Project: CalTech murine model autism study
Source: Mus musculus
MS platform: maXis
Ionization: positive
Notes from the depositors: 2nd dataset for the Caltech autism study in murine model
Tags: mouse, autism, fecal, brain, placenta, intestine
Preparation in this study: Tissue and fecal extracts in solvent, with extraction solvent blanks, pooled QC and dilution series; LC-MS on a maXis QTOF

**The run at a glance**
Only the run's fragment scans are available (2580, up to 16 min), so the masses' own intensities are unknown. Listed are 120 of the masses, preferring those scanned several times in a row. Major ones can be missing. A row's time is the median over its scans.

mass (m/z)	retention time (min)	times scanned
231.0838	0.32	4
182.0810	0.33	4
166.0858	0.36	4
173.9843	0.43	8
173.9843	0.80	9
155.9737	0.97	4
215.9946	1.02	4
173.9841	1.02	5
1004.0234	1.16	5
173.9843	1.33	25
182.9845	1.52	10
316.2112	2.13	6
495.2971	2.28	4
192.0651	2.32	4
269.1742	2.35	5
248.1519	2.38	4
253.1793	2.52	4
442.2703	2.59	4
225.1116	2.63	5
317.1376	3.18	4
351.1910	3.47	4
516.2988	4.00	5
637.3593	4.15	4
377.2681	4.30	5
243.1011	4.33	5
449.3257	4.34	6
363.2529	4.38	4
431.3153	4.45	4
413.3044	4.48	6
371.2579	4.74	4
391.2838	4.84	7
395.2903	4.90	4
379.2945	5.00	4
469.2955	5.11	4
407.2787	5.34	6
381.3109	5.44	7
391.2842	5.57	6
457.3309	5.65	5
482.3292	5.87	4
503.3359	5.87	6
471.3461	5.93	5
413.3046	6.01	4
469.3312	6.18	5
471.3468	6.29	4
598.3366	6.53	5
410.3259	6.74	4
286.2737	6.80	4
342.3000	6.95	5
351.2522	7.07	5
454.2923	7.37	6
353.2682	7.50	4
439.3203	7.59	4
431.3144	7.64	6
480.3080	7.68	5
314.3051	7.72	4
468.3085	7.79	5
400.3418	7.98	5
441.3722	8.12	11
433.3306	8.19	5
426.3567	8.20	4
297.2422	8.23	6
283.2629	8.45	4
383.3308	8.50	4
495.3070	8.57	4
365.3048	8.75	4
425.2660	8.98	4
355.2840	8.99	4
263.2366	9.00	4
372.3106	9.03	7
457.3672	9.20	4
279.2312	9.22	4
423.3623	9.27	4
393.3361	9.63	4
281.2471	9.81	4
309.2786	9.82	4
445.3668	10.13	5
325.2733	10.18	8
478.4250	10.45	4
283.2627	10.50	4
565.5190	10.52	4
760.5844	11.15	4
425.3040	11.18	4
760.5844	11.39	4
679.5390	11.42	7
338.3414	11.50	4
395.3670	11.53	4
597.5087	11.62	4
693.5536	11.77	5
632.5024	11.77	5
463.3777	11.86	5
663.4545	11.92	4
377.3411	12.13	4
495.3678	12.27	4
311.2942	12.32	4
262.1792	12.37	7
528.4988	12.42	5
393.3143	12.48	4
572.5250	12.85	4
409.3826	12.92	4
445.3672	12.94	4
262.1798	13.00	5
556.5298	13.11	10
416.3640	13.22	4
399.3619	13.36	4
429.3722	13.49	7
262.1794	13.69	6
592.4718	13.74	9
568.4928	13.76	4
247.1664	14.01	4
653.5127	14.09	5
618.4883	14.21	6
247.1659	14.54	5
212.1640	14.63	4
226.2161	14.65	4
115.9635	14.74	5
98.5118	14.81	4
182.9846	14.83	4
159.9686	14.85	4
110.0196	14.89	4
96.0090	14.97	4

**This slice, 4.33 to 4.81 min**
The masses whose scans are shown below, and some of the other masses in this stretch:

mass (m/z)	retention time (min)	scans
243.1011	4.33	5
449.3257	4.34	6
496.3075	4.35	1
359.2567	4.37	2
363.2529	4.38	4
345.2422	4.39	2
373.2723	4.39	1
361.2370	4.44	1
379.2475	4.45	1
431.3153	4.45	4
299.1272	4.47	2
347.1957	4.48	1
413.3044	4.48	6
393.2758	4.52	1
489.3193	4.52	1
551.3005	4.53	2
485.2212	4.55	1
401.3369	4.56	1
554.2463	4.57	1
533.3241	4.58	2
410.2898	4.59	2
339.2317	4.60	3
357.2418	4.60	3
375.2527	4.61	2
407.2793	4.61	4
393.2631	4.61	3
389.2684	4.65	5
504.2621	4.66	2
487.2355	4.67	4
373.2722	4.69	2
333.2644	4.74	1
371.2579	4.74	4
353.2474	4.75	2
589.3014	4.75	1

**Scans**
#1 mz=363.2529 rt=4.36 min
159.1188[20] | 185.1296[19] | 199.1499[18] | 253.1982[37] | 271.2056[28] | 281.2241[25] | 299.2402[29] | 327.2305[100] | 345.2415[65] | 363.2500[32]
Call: Composition C22H35O4+; not identified further.

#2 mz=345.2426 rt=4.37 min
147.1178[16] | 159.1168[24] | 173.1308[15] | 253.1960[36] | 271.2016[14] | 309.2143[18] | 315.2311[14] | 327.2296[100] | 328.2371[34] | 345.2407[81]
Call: Composition C22H33O3+; not identified further. A better scan would help confirm this.

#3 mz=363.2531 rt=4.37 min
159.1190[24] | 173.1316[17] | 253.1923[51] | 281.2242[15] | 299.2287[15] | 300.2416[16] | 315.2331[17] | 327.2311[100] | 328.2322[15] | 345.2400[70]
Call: Composition C22H35O4+; not identified further. A better scan would help confirm this.

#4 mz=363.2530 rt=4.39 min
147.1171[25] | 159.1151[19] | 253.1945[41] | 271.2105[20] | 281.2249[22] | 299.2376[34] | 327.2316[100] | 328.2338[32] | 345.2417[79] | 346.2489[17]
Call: Composition C22H35O4+; not identified further. A better scan would help confirm this.
Annotated peaks: 147.1171 = C11H15+; 253.1945 = C19H25+; 281.2249 = C21H29+; 327.2316 = C22H31O2+; 345.2417 = C22H33O3+; 346.2489 = C22H34O3+•

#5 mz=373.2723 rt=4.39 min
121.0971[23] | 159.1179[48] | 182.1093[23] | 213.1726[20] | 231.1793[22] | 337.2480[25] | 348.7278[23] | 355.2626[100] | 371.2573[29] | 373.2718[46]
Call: Tentative composition C24H37O3+. Much of the strong signal is not assigned to this ion.

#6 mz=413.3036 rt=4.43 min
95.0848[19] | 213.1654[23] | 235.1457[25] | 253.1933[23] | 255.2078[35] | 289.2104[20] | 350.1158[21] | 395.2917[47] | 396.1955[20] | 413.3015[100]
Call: Tentative composition C27H41O3+. Much of the strong signal is not assigned to this ion.

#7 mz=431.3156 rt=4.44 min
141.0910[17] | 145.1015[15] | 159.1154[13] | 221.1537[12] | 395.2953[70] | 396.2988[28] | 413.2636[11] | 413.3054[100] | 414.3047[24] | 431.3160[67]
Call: Composition C27H43O4+; not identified further. A better scan would help confirm this.
Annotated peaks: 141.0910 = C8H13O2+; 145.1015 = C11H13+; 159.1154 = C12H15+; 221.1537 = C14H21O2+; 413.3054 = C27H41O3+; 431.3160 = C27H43O4+ precursor

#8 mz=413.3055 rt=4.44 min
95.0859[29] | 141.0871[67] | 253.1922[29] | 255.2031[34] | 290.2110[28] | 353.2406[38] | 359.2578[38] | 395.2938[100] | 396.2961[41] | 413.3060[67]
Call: Composition C27H41O3+; not identified further. A better scan would help confirm this. Much of the strong signal is not assigned to this ion.

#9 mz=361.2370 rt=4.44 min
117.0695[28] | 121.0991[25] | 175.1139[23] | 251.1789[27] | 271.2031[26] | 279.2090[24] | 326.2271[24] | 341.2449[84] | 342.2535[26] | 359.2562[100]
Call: Tentative composition C22H33O4+. Much of the strong signal is not assigned to this ion.

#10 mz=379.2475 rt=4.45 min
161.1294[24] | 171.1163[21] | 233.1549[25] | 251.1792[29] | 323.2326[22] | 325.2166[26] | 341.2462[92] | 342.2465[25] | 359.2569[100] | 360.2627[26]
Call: Composition C22H35O5+; not identified further. Much of the strong signal is not assigned to this ion.

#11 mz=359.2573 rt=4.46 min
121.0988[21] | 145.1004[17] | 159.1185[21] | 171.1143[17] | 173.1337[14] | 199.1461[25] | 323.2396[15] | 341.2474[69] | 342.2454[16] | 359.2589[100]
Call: Composition C23H35O3+; not identified further.

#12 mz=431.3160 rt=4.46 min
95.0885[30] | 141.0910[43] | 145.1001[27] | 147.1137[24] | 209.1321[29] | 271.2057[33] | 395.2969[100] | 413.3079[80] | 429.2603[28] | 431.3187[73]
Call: By mass alone: 141.0910 C8H13O2+.

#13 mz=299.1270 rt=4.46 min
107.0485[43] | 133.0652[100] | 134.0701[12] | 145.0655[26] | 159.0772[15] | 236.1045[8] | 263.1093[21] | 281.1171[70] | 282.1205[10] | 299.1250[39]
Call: [M+H]+ of C18H18O4; best candidate, uncertain: Enterolactone, O=C1OCC(Cc2cccc(O)c2)C1Cc1cccc(O)c1.
Annotated peaks: 107.0485 = C7H7O+; 133.0652 = C9H9O+; 281.1171 = C18H17O3+; 299.1250 = C18H19O4+ precursor
Possible structures for C18H18O4 [M+H]+ (probability): Enterolactone, O=C1OCC(Cc2cccc(O)c2)C1Cc1cccc(O)c1: 58%; 3,4-bis[(4-hydroxyphenyl)methyl]oxolan-2-one, O=C1OCC(Cc2ccc(O)cc2)C1Cc1ccc(O)cc1: 5%; something else: 37%

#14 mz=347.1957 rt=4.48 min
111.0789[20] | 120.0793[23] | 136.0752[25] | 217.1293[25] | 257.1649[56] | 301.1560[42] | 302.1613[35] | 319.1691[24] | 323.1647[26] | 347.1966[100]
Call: Tentative composition C19H27N2O4+.

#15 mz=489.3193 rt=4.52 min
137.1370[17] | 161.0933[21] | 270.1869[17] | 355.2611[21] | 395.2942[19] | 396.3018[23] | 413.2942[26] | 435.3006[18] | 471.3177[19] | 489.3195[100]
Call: Tentative composition C29H45O6+. A better scan would help confirm this. Much of the strong signal is not assigned to this ion.

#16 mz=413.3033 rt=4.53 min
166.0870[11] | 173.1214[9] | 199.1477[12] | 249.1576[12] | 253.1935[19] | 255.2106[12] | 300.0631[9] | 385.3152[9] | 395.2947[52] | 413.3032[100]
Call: Tentative composition C27H41O3+.

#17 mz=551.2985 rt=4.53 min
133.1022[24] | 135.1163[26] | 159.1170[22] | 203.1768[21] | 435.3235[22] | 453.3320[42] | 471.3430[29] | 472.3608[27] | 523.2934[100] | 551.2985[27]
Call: Tentative composition C28H48NaO7S+. A better scan would help confirm this.

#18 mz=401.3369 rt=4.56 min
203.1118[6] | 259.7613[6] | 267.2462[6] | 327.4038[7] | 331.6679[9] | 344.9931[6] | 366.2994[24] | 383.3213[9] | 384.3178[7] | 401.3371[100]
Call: Neutral losses: H2O + NH3 to 366.2994.

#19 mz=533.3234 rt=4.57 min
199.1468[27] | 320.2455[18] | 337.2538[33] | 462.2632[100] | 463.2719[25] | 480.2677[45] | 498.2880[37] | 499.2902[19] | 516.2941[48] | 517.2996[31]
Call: Tentatively Taurocholic acid, CC(CCC(=O)NCCS(=O)(=O)O)C1CCC2C3C(O)CC4CC(O)CCC4(C)C3CC(O)C12C or a related isomer (C26H45NO7S, [M+NH4]+). Class: Steroids and steroid derivatives.
Annotated peaks: 199.1468 = C15H19+; 320.2455 = C19H32N2O2+•; 337.2538 = C21H37OS+; 463.2719 = C23H43O7S+; 498.2880 = C26H44NO6S+
Possible structures for C26H45NO7S [M+NH4]+ (probability): Taurocholic acid, CC(CCC(=O)NCCS(=O)(=O)O)C1CCC2C3C(O)CC4CC(O)CCC4(C)C3CC(O)C12C: 10%; something else: 90%

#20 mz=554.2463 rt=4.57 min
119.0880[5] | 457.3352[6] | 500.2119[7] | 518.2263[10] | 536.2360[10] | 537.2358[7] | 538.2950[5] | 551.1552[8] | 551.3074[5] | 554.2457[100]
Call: Neutral losses: H2O to 536.2360.

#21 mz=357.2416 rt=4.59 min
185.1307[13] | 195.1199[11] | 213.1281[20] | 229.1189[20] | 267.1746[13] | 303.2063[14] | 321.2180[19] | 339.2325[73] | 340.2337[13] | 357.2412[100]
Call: Composition C23H33O3+; not identified further.

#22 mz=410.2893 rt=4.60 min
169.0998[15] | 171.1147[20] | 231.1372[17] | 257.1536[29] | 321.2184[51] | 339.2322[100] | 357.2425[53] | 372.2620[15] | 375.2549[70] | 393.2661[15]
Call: Likely formula C23H36O5 ([M+NH4]+, ion C23H40NO5+).

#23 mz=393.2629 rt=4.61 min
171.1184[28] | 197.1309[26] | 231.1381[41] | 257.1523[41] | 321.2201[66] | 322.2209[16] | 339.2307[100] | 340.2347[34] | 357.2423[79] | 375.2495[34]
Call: Appears at about the same time as scan 22, and the two masses fit one molecule, C23H36O5, as [M+NH4]+ there and [M+H]+ here. That would make the ion C23H37O5+.
Annotated peaks: 231.1381 = C15H19O2+; 321.2201 = C23H29O+; 339.2307 = C23H31O2+; 357.2423 = C23H33O3+

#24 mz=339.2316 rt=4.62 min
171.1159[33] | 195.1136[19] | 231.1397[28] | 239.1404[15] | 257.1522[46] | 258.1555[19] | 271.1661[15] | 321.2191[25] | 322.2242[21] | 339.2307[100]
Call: Tentative composition C23H31O2+.

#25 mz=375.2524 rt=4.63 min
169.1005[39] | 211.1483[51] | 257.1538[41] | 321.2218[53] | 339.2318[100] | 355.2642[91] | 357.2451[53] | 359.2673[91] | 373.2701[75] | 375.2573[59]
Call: Appears at about the same time as scan 22, and together they fit one molecule, C23H36O5, as [M+NH4]+ there and [M+H-H2O]+ here. From this scan alone: Neutral losses: 2 H2O to 339.2318. By mass alone: 169.1005 C13H13+.

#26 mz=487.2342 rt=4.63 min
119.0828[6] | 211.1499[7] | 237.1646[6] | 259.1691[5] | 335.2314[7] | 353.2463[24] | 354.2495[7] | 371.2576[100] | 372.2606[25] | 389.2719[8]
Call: Tentative composition C24H39O8S+. A better scan would help confirm this. Much of the strong signal is not assigned to this ion.

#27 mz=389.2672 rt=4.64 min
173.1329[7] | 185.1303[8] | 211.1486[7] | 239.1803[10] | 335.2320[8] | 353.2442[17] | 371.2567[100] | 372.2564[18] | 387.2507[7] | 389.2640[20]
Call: Likely formula C24H36O4 ([M+H]+, ion C24H37O4+). A better scan would help confirm this.
Annotated peaks: 173.1329 = C13H17+; 371.2567 = C24H35O3+; 389.2640 = C24H37O4+ precursor
Possible structures for C24H36O4 [M+H]+ (probability): 3,12-Diketocholanic acid, CC(CCC(=O)O)C1CCC2C3CCC4CC(=O)CCC4(C)C3CC(=O)C12C: 22%; 3alpha-Hydroxy-12-oxo-5beta-chol-8-en-24-oic Acid, CC(CCC(=O)O)C1CCC2C3=C(CC(=O)C21C)C1(C)CCC(O)CC1CC3: 6%; 3,11-Dioxo-5beta-cholan-24-oic Acid, CC(CCC(=O)O)C1CCC2C3CCC4CC(=O)CCC4(C)C3C(=O)CC12C: 4%; 3,6-Diketocholanic acid, CC(CCC(=O)O)C1CCC2C3CC(=O)C4CC(=O)CCC4(C)C3CCC12C: 3%; 3,7-Diketocholanic acid, CC(CCC(=O)O)C1CCC2C3C(=O)CC4CC(=O)CCC4(C)C3CCC12C: 3%; something else: 62%

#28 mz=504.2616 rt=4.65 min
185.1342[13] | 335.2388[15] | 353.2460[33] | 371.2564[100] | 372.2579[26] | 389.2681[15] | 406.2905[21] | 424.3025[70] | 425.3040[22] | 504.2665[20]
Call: Tentative composition C24H42NO8S+. A better scan would help confirm this.

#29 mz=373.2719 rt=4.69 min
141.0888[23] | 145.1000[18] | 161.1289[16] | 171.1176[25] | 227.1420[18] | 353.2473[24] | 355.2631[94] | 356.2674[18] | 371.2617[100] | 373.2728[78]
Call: Tentative composition C24H37O3+. A better scan would help confirm this.

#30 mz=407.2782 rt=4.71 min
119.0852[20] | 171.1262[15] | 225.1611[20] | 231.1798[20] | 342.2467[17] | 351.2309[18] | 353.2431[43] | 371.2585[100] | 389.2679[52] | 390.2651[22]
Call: Likely formula C24H38O5 ([M+H]+, ion C24H39O5+).

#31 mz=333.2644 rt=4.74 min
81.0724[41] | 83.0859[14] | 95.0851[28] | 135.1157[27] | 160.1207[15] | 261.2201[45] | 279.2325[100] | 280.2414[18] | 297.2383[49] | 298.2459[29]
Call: Composition C18H37O5+; not identified further. A better scan would help confirm this.

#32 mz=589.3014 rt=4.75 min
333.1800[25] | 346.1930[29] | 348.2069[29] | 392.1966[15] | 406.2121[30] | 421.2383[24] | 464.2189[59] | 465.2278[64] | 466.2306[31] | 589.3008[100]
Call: Likely formula C33H40N4O6 ([M+H]+, ion C33H41N4O6+). Class: Tetrapyrroles and derivatives.
Annotated peaks: 333.1800 = C18H25N2O4+; 346.1930 = C24H26O2+•; 348.2069 = C22H26N3O+; 392.1966 = C23H26N3O3+; 406.2121 = C24H28N3O3+; 421.2383 = C28H29N4+; 464.2189 = C28H32O6+•; 465.2278 = C31H31NO3+•; 589.3008 = C33H41N4O6+ precursor
Possible structures for C33H40N4O6 [M+H]+ (probability): CC=C1C(=CC2=NC(=Cc3[nH]c(CC4NC(=O)C(CC)=C4C)c(C)c3CCC(=O)O)C(CCC(=O)O)=C2C)NC(=O)C1C (in silico): 13%; something else: 87%

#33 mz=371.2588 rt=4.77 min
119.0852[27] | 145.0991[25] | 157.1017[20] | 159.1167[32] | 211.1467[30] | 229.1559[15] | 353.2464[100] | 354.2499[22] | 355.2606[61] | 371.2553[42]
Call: Composition C24H35O3+; not identified further. Class: Steroids and steroid derivatives. A better scan would help confirm this.
Annotated peaks: 119.0852 = C9H11+; 157.1017 = C12H13+; 159.1167 = C12H15+; 211.1467 = C16H19+; 353.2464 = C24H33O2+; 371.2553 = C24H35O3+ precursor

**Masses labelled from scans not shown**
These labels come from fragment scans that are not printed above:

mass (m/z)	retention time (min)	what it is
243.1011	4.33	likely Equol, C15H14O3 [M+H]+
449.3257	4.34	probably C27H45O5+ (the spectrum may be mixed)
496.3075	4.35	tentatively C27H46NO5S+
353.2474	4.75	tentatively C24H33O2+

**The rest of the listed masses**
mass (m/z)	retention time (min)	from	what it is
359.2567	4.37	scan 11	probably C23H35O3+
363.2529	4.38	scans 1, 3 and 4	probably C22H35O4+
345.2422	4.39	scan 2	probably C22H33O3+
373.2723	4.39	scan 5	tentatively C24H37O3+ (the spectrum may be mixed)
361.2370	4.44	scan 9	tentatively C22H33O4+ (the spectrum may be mixed)
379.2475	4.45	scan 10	probably C22H35O5+ (the spectrum may be mixed)
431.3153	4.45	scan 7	probably C27H43O4+
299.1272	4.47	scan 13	tentatively Enterolactone, C18H18O4 [M+H]+
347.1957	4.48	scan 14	tentatively C19H27N2O4+
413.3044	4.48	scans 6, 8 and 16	tentatively C27H41O3+ (the spectrum may be mixed)
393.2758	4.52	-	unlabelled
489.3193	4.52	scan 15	tentatively C29H45O6+ (the spectrum may be mixed)
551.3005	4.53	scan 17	tentatively C28H48NaO7S+
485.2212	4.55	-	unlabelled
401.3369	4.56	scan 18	unlabelled
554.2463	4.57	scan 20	unlabelled
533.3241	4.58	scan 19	tentatively Taurocholic acid or an isomer, C26H45NO7S [M+NH4]+
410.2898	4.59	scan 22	probably C23H36O5 [M+NH4]+
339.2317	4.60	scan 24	tentatively C23H31O2+
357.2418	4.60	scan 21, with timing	probably [M+H-2H2O]+ of the molecule that gives 410.2898 (C23H36O5)
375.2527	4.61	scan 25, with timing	probably [M+H-H2O]+ of the molecule that gives 410.2898 (C23H36O5)
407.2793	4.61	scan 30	probably C24H38O5 [M+H]+
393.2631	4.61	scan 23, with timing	probably [M+H]+ of the molecule that gives 410.2898 (C23H36O5)
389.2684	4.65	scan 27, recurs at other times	probably C24H36O4 [M+H]+ (perhaps background, or a peak's tail)
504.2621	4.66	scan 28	tentatively C24H42NO8S+
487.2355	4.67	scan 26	tentatively C24H39O8S+ (the spectrum may be mixed)
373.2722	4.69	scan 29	tentatively C24H37O3+
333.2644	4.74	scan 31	probably C18H37O5+
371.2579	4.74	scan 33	probably C24H35O3+
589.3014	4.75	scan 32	probably C33H40N4O6 [M+H]+

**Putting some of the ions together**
- At 4.59 min, 4 masses probably come from one molecule, C23H36O5: 410.2898 [M+NH4]+, 393.2631 [M+H]+, 375.2527 [M+H-H2O]+ and 357.2418 [M+H-2H2O]+.